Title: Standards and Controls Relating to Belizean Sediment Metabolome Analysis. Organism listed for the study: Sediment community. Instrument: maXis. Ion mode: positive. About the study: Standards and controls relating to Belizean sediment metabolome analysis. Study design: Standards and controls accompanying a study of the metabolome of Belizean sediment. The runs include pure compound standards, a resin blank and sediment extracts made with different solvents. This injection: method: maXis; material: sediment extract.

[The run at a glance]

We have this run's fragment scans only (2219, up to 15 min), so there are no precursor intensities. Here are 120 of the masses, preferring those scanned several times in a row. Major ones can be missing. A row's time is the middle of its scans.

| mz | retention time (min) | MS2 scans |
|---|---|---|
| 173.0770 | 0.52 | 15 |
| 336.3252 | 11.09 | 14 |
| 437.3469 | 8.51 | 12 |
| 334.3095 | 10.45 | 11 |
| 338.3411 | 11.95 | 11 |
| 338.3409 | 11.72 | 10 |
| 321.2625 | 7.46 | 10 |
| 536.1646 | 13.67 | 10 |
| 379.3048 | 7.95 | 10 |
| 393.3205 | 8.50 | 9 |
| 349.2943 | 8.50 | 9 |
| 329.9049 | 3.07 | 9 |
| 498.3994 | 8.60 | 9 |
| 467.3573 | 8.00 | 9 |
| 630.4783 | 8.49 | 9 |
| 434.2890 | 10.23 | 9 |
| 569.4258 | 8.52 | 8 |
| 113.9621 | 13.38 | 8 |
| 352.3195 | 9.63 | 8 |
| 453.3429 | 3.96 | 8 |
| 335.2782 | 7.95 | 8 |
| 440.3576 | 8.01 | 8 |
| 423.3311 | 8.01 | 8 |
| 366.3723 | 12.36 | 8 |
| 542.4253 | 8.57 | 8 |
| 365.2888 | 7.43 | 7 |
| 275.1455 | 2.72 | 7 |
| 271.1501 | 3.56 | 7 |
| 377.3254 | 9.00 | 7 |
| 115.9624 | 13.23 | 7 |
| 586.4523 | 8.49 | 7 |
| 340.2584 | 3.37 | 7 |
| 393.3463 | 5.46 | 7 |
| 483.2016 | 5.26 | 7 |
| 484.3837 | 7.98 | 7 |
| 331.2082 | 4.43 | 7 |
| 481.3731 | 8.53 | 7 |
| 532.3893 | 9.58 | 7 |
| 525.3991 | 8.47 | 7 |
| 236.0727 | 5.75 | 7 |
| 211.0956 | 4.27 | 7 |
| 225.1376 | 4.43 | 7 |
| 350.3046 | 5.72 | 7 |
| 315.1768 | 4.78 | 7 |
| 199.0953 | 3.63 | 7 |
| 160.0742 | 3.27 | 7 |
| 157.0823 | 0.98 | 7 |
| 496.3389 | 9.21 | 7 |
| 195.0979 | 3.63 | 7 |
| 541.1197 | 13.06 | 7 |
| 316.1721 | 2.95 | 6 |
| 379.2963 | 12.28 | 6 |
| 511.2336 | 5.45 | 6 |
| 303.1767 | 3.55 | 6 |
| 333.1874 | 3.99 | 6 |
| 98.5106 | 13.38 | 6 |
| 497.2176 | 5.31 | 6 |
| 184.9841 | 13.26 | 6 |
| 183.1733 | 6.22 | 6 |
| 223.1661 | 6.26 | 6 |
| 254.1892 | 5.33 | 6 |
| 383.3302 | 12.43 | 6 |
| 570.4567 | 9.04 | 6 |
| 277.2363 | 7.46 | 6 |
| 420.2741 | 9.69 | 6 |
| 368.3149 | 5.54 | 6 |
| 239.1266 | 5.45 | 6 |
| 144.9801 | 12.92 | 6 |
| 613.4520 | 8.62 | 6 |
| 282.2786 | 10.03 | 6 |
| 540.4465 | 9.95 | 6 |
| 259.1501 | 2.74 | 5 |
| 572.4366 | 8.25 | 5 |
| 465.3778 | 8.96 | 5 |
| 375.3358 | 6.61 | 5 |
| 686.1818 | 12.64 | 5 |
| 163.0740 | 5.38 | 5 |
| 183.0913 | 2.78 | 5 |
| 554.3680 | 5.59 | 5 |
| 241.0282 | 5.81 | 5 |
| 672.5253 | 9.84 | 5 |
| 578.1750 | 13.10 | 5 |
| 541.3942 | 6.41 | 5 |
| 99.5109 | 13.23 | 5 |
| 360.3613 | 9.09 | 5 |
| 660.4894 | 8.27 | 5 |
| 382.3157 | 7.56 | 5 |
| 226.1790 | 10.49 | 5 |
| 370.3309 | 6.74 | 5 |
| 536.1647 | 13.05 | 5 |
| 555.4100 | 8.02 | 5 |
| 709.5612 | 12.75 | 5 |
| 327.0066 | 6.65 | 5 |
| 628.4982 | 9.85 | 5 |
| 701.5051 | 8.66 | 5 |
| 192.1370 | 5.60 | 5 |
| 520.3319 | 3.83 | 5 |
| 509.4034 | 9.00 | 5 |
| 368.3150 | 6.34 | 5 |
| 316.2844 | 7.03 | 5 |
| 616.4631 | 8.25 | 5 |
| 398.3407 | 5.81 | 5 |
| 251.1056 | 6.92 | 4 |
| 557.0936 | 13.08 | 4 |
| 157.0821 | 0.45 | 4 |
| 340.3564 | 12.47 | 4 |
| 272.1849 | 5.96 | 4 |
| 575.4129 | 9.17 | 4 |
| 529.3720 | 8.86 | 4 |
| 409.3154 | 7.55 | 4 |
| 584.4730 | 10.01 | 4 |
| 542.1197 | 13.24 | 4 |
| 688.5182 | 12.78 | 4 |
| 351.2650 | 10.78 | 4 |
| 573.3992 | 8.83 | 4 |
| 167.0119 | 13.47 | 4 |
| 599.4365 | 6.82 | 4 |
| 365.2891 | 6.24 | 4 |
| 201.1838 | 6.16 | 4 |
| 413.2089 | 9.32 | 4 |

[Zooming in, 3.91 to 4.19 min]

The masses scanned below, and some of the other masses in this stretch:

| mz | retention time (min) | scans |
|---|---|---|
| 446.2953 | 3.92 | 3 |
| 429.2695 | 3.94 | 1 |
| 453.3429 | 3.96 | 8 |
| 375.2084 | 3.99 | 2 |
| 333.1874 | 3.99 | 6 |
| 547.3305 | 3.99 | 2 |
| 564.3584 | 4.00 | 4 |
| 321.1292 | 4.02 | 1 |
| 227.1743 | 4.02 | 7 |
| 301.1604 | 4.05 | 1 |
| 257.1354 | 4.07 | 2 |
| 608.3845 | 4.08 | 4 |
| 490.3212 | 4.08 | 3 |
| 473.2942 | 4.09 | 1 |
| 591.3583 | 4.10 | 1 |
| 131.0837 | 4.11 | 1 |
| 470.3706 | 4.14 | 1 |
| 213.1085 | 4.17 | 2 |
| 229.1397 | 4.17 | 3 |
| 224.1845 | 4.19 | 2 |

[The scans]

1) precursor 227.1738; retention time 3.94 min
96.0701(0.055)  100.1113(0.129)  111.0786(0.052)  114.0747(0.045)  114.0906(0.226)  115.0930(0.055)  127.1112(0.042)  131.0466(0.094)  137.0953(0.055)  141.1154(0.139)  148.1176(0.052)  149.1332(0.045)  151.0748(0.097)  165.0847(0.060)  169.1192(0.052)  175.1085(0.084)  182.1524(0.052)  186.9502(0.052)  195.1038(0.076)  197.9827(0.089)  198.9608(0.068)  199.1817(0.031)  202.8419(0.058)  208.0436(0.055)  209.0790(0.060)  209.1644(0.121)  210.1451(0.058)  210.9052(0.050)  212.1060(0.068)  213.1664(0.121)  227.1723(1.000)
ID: Composition C12H23N2O2+; not identified further. This scan alone may not settle the call.

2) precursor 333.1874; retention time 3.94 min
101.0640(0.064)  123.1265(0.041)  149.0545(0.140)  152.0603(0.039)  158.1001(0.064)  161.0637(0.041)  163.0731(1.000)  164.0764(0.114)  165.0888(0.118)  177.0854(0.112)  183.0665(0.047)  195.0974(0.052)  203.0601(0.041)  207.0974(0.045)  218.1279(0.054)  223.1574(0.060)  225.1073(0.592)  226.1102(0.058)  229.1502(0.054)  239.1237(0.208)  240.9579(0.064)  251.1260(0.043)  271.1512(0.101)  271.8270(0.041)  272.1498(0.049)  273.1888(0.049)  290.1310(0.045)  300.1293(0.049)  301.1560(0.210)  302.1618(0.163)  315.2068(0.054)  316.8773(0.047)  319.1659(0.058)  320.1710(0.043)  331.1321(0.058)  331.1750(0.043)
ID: Likely formula C12H24N6O5 ([M+H]+, ion C12H25N6O5+).
Candidates for C12H24N6O5 [M+H]+, with the chance of each: COCN(COC)c1nc(NCO)nc(N(COC)COC)n1 0.47; COCNc1nc(N(CO)COC)nc(N(COC)COC)n1 0.30; not listed 0.23
Peak formulas, by exact mass: 149.0545 C4H9N2O4+; 163.0731 C8H9N3O+•; 165.0888 C8H11N3O+•; 177.0854 C6H13N2O4+; 239.1237 C9H15N6O2+

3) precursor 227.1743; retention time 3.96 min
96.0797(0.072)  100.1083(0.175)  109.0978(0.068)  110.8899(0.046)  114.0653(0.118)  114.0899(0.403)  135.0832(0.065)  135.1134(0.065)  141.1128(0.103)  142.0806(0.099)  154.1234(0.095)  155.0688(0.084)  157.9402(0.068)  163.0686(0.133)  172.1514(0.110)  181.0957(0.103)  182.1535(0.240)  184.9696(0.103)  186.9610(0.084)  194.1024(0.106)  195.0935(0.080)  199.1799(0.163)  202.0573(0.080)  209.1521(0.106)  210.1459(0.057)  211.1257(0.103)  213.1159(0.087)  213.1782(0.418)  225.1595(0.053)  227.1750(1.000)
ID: Composition C12H23N2O2+; not identified further. This scan alone may not settle the call.

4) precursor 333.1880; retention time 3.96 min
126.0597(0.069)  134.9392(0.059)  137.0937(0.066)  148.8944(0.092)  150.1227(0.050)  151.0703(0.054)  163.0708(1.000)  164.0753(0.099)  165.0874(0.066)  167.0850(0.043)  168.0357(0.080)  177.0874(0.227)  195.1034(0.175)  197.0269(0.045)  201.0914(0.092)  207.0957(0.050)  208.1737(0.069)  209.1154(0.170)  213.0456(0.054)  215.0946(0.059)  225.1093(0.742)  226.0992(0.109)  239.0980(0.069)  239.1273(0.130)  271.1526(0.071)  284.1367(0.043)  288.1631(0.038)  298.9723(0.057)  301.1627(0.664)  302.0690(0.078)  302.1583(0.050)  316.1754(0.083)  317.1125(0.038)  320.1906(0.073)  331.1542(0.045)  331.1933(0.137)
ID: Likely formula C12H24N6O5 ([M+H]+, ion C12H25N6O5+). This scan alone may not settle the call.
Candidates for C12H24N6O5 [M+H]+, with the chance of each: COCN(COC)c1nc(NCO)nc(N(COC)COC)n1 0.42; COCNc1nc(N(CO)COC)nc(N(COC)COC)n1 0.27; not listed 0.31
Peak formulas, by exact mass: 150.1227 C5H16N3O2+; 151.0703 C4H11N2O4+; 165.0874 C6H9N6+; 177.0874 C7H9N6+; 207.0957 C7H15N2O5+; 225.1093 C10H15N3O3+•

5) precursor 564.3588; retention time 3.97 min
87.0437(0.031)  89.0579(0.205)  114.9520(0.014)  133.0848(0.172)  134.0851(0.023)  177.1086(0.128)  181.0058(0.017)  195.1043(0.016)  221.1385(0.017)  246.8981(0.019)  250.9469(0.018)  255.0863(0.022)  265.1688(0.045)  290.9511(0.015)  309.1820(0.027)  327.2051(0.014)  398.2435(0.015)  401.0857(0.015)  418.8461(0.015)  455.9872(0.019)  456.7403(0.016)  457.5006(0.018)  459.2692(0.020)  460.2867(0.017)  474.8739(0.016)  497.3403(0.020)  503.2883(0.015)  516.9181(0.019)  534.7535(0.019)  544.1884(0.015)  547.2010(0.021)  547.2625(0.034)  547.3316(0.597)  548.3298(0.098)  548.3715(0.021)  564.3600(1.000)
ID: Low-mass fragments fit 133.0848 C6H13O3+, 87.0437 C4H7O2+. Ranked ion formulas (unconfirmed): C28H51N3NaO7+ 0.18.

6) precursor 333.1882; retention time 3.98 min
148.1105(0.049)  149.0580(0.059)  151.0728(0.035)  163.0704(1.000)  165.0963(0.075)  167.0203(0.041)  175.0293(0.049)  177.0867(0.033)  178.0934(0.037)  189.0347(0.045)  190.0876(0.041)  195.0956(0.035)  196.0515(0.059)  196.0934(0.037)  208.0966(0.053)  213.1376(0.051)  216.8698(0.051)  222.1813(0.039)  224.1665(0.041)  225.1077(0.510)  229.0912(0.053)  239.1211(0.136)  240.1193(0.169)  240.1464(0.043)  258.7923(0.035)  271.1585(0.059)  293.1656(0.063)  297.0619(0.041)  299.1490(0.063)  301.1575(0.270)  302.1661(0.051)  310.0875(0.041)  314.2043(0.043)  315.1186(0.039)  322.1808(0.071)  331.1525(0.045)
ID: Likely formula C12H24N6O5 ([M+H]+, ion C12H25N6O5+). This scan alone may not settle the call.
Candidates for C12H24N6O5 [M+H]+, with the chance of each: COCN(COC)c1nc(NCO)nc(N(COC)COC)n1 0.42; COCNc1nc(N(CO)COC)nc(N(COC)COC)n1 0.27; not listed 0.31
Peak formulas, by exact mass: 163.0704 C5H11N2O4+; 165.0963 C4H13N4O3+; 229.0912 C8H13N4O4+; 240.1193 C10H16N4O3+•

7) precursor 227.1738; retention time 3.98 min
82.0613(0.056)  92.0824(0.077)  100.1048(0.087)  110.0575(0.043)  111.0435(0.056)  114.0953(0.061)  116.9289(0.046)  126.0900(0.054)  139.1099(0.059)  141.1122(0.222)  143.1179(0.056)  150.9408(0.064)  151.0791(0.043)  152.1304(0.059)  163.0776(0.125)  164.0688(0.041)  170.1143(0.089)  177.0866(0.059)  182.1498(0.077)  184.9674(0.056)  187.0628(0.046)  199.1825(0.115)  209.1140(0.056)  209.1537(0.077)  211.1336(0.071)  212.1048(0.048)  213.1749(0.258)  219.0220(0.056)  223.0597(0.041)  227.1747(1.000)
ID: Composition C12H23N2O2+; not identified further. This scan alone may not settle the call.

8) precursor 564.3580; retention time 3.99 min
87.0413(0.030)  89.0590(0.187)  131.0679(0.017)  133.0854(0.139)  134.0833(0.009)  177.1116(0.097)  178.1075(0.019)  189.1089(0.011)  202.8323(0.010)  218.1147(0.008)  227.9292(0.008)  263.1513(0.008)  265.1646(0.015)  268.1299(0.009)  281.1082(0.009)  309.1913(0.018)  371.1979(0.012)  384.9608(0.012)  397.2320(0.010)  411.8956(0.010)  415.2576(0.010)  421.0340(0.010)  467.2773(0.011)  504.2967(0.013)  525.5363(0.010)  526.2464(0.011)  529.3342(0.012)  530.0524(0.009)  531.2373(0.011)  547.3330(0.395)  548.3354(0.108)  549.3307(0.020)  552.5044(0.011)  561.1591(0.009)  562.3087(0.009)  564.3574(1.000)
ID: Composition C24H54NO13+; not identified further. This scan alone may not settle the call.

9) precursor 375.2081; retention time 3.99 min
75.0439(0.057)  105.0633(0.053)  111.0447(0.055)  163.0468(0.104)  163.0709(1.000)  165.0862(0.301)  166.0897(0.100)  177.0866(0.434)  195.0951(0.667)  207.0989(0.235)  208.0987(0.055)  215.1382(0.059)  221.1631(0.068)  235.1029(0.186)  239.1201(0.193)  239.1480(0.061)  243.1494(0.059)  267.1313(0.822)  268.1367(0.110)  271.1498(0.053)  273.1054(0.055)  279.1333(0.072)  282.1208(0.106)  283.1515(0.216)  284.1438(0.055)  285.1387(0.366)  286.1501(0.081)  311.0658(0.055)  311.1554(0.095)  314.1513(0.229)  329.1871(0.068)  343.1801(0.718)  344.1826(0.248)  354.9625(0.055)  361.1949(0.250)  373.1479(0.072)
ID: Precursor loses CH4O to 343.1801. Low-mass fragments fit 75.0439 C3H7O2+.

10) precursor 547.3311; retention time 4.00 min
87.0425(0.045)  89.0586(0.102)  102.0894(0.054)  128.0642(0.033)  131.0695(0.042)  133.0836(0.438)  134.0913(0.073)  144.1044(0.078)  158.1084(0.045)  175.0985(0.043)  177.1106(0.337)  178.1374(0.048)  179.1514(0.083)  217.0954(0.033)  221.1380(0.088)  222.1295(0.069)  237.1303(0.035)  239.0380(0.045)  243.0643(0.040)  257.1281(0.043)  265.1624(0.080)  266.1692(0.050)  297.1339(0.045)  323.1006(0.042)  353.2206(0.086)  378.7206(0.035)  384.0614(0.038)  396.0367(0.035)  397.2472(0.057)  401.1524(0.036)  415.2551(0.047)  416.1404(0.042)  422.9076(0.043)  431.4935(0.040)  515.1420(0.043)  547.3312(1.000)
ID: Tentative composition C24H51O13+. This scan alone may not settle the call.

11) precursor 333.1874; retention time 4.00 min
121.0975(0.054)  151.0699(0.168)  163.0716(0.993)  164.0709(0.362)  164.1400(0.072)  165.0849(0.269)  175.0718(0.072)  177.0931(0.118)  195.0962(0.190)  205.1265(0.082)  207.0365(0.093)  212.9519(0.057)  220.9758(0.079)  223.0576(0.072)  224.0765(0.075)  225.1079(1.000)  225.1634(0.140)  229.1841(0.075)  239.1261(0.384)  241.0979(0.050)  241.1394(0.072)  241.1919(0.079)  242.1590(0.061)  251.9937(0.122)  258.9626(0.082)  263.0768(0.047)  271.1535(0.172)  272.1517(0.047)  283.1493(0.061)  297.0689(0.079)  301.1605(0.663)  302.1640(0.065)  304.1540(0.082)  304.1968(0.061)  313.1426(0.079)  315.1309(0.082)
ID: Composition C12H25N6O5+; not identified further. This scan alone may not settle the call.

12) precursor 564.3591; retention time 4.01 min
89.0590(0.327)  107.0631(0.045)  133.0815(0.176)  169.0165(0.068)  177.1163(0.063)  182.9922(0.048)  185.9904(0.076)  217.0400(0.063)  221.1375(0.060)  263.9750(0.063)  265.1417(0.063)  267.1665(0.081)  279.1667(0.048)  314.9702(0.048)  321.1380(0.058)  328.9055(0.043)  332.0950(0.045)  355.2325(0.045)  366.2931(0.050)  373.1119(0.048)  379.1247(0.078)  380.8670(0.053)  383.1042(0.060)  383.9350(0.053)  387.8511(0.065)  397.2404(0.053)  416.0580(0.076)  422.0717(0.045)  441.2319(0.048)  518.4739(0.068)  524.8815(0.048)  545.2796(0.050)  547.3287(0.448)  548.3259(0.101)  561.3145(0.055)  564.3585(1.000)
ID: Precursor loses NH3 to 547.3287. Low-mass fragments fit 89.0590 C4H9O2+.

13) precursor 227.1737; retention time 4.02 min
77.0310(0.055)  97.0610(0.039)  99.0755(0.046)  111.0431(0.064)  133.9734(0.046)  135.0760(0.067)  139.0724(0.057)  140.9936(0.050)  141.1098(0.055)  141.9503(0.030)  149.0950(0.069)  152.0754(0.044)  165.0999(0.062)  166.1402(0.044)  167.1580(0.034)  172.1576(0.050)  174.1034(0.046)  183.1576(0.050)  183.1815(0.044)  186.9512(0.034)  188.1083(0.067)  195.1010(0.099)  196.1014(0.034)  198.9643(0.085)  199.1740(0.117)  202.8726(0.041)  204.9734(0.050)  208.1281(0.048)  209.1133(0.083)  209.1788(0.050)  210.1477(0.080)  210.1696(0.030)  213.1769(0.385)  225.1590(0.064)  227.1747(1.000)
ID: Tentative composition C12H23N2O2+. This scan alone may not settle the call.

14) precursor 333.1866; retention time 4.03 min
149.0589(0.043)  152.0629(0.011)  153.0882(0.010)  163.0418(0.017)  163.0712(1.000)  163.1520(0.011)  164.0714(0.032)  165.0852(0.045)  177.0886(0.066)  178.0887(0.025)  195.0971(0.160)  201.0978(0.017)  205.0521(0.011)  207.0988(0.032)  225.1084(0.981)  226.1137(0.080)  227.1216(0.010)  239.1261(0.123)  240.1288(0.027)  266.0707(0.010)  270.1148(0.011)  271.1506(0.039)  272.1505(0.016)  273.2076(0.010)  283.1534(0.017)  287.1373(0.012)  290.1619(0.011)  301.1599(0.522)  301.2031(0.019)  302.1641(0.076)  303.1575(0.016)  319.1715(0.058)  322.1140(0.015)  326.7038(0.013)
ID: Likely formula C12H24N6O5 ([M+H]+, ion C12H25N6O5+).
Candidates for C12H24N6O5 [M+H]+, with the chance of each: COCN(COC)c1nc(NCO)nc(N(COC)COC)n1 0.47; COCNc1nc(N(CO)COC)nc(N(COC)COC)n1 0.30; not listed 0.23
Peak formulas, by exact mass: 165.0852 C5H13N2O4+; 195.0971 C6H15N2O5+; 225.1084 C10H15N3O3+•; 301.1599 C11H21N6O4+; 319.1715 C11H23N6O5+

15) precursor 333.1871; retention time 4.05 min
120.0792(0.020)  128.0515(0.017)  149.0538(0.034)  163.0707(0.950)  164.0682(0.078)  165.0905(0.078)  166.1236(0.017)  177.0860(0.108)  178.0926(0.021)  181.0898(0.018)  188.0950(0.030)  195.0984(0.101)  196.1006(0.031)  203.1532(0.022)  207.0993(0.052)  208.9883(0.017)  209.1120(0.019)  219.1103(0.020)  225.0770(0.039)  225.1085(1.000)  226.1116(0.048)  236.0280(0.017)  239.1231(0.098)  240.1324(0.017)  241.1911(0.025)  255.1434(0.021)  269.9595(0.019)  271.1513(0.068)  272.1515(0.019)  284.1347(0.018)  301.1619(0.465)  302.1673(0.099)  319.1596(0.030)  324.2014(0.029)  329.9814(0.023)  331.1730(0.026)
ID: Likely formula C12H24N6O5 ([M+H]+, ion C12H25N6O5+).
Candidates for C12H24N6O5 [M+H]+, with the chance of each: COCN(COC)c1nc(NCO)nc(N(COC)COC)n1 0.47; COCNc1nc(N(CO)COC)nc(N(COC)COC)n1 0.30; not listed 0.23
Peak formulas, by exact mass: 177.0860 C6H13N2O4+; 195.0984 C9H13N3O2+•; 225.1085 C10H15N3O3+•; 239.1231 C9H15N6O2+

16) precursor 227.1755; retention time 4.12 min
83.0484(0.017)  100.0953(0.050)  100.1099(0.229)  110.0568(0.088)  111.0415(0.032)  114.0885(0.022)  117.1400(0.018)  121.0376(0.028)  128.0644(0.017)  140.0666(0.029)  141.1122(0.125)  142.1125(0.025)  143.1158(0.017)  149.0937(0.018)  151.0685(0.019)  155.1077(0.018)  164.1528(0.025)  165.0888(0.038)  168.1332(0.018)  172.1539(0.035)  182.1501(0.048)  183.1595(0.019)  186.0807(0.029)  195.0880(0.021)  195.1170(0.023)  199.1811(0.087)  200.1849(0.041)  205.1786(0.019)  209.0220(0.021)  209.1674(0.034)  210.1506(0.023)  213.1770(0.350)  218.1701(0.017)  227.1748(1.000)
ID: Not annotated.

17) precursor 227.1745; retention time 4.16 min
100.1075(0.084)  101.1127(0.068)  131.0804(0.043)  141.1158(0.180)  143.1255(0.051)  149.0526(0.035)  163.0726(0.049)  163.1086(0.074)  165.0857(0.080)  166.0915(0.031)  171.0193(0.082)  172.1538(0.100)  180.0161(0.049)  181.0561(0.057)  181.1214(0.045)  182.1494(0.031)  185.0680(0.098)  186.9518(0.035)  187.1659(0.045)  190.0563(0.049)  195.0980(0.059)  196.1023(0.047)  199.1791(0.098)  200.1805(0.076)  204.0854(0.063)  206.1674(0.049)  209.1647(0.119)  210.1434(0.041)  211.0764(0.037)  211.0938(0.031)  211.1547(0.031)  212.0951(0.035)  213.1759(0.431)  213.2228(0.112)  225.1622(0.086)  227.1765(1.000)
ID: Precursor loses CO to 199.1791. Low-mass fragments fit 131.0804 C5H11N2O2+.

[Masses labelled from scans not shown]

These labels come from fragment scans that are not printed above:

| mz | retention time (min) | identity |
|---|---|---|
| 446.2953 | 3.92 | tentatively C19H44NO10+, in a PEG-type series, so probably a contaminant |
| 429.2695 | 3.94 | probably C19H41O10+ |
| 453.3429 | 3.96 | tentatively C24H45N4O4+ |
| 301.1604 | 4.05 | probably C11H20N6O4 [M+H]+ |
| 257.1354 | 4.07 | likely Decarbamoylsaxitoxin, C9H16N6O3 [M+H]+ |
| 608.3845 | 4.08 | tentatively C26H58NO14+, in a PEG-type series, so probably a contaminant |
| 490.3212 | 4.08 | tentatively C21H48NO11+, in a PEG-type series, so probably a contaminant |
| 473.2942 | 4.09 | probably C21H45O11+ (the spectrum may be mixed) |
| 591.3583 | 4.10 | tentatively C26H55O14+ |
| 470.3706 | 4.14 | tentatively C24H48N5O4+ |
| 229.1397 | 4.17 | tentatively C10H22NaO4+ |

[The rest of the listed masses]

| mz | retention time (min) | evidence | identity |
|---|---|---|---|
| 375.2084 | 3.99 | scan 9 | no label |
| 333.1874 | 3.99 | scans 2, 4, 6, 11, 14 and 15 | probably C12H24N6O5 [M+H]+ |
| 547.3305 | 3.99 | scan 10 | tentatively C24H51O13+ |
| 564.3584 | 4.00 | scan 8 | probably C24H54NO13+, in a PEG-type series, so probably a contaminant |
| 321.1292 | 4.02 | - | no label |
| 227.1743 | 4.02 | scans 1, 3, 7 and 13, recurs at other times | probably C12H23N2O2+ (perhaps background, or a peak's tail) |
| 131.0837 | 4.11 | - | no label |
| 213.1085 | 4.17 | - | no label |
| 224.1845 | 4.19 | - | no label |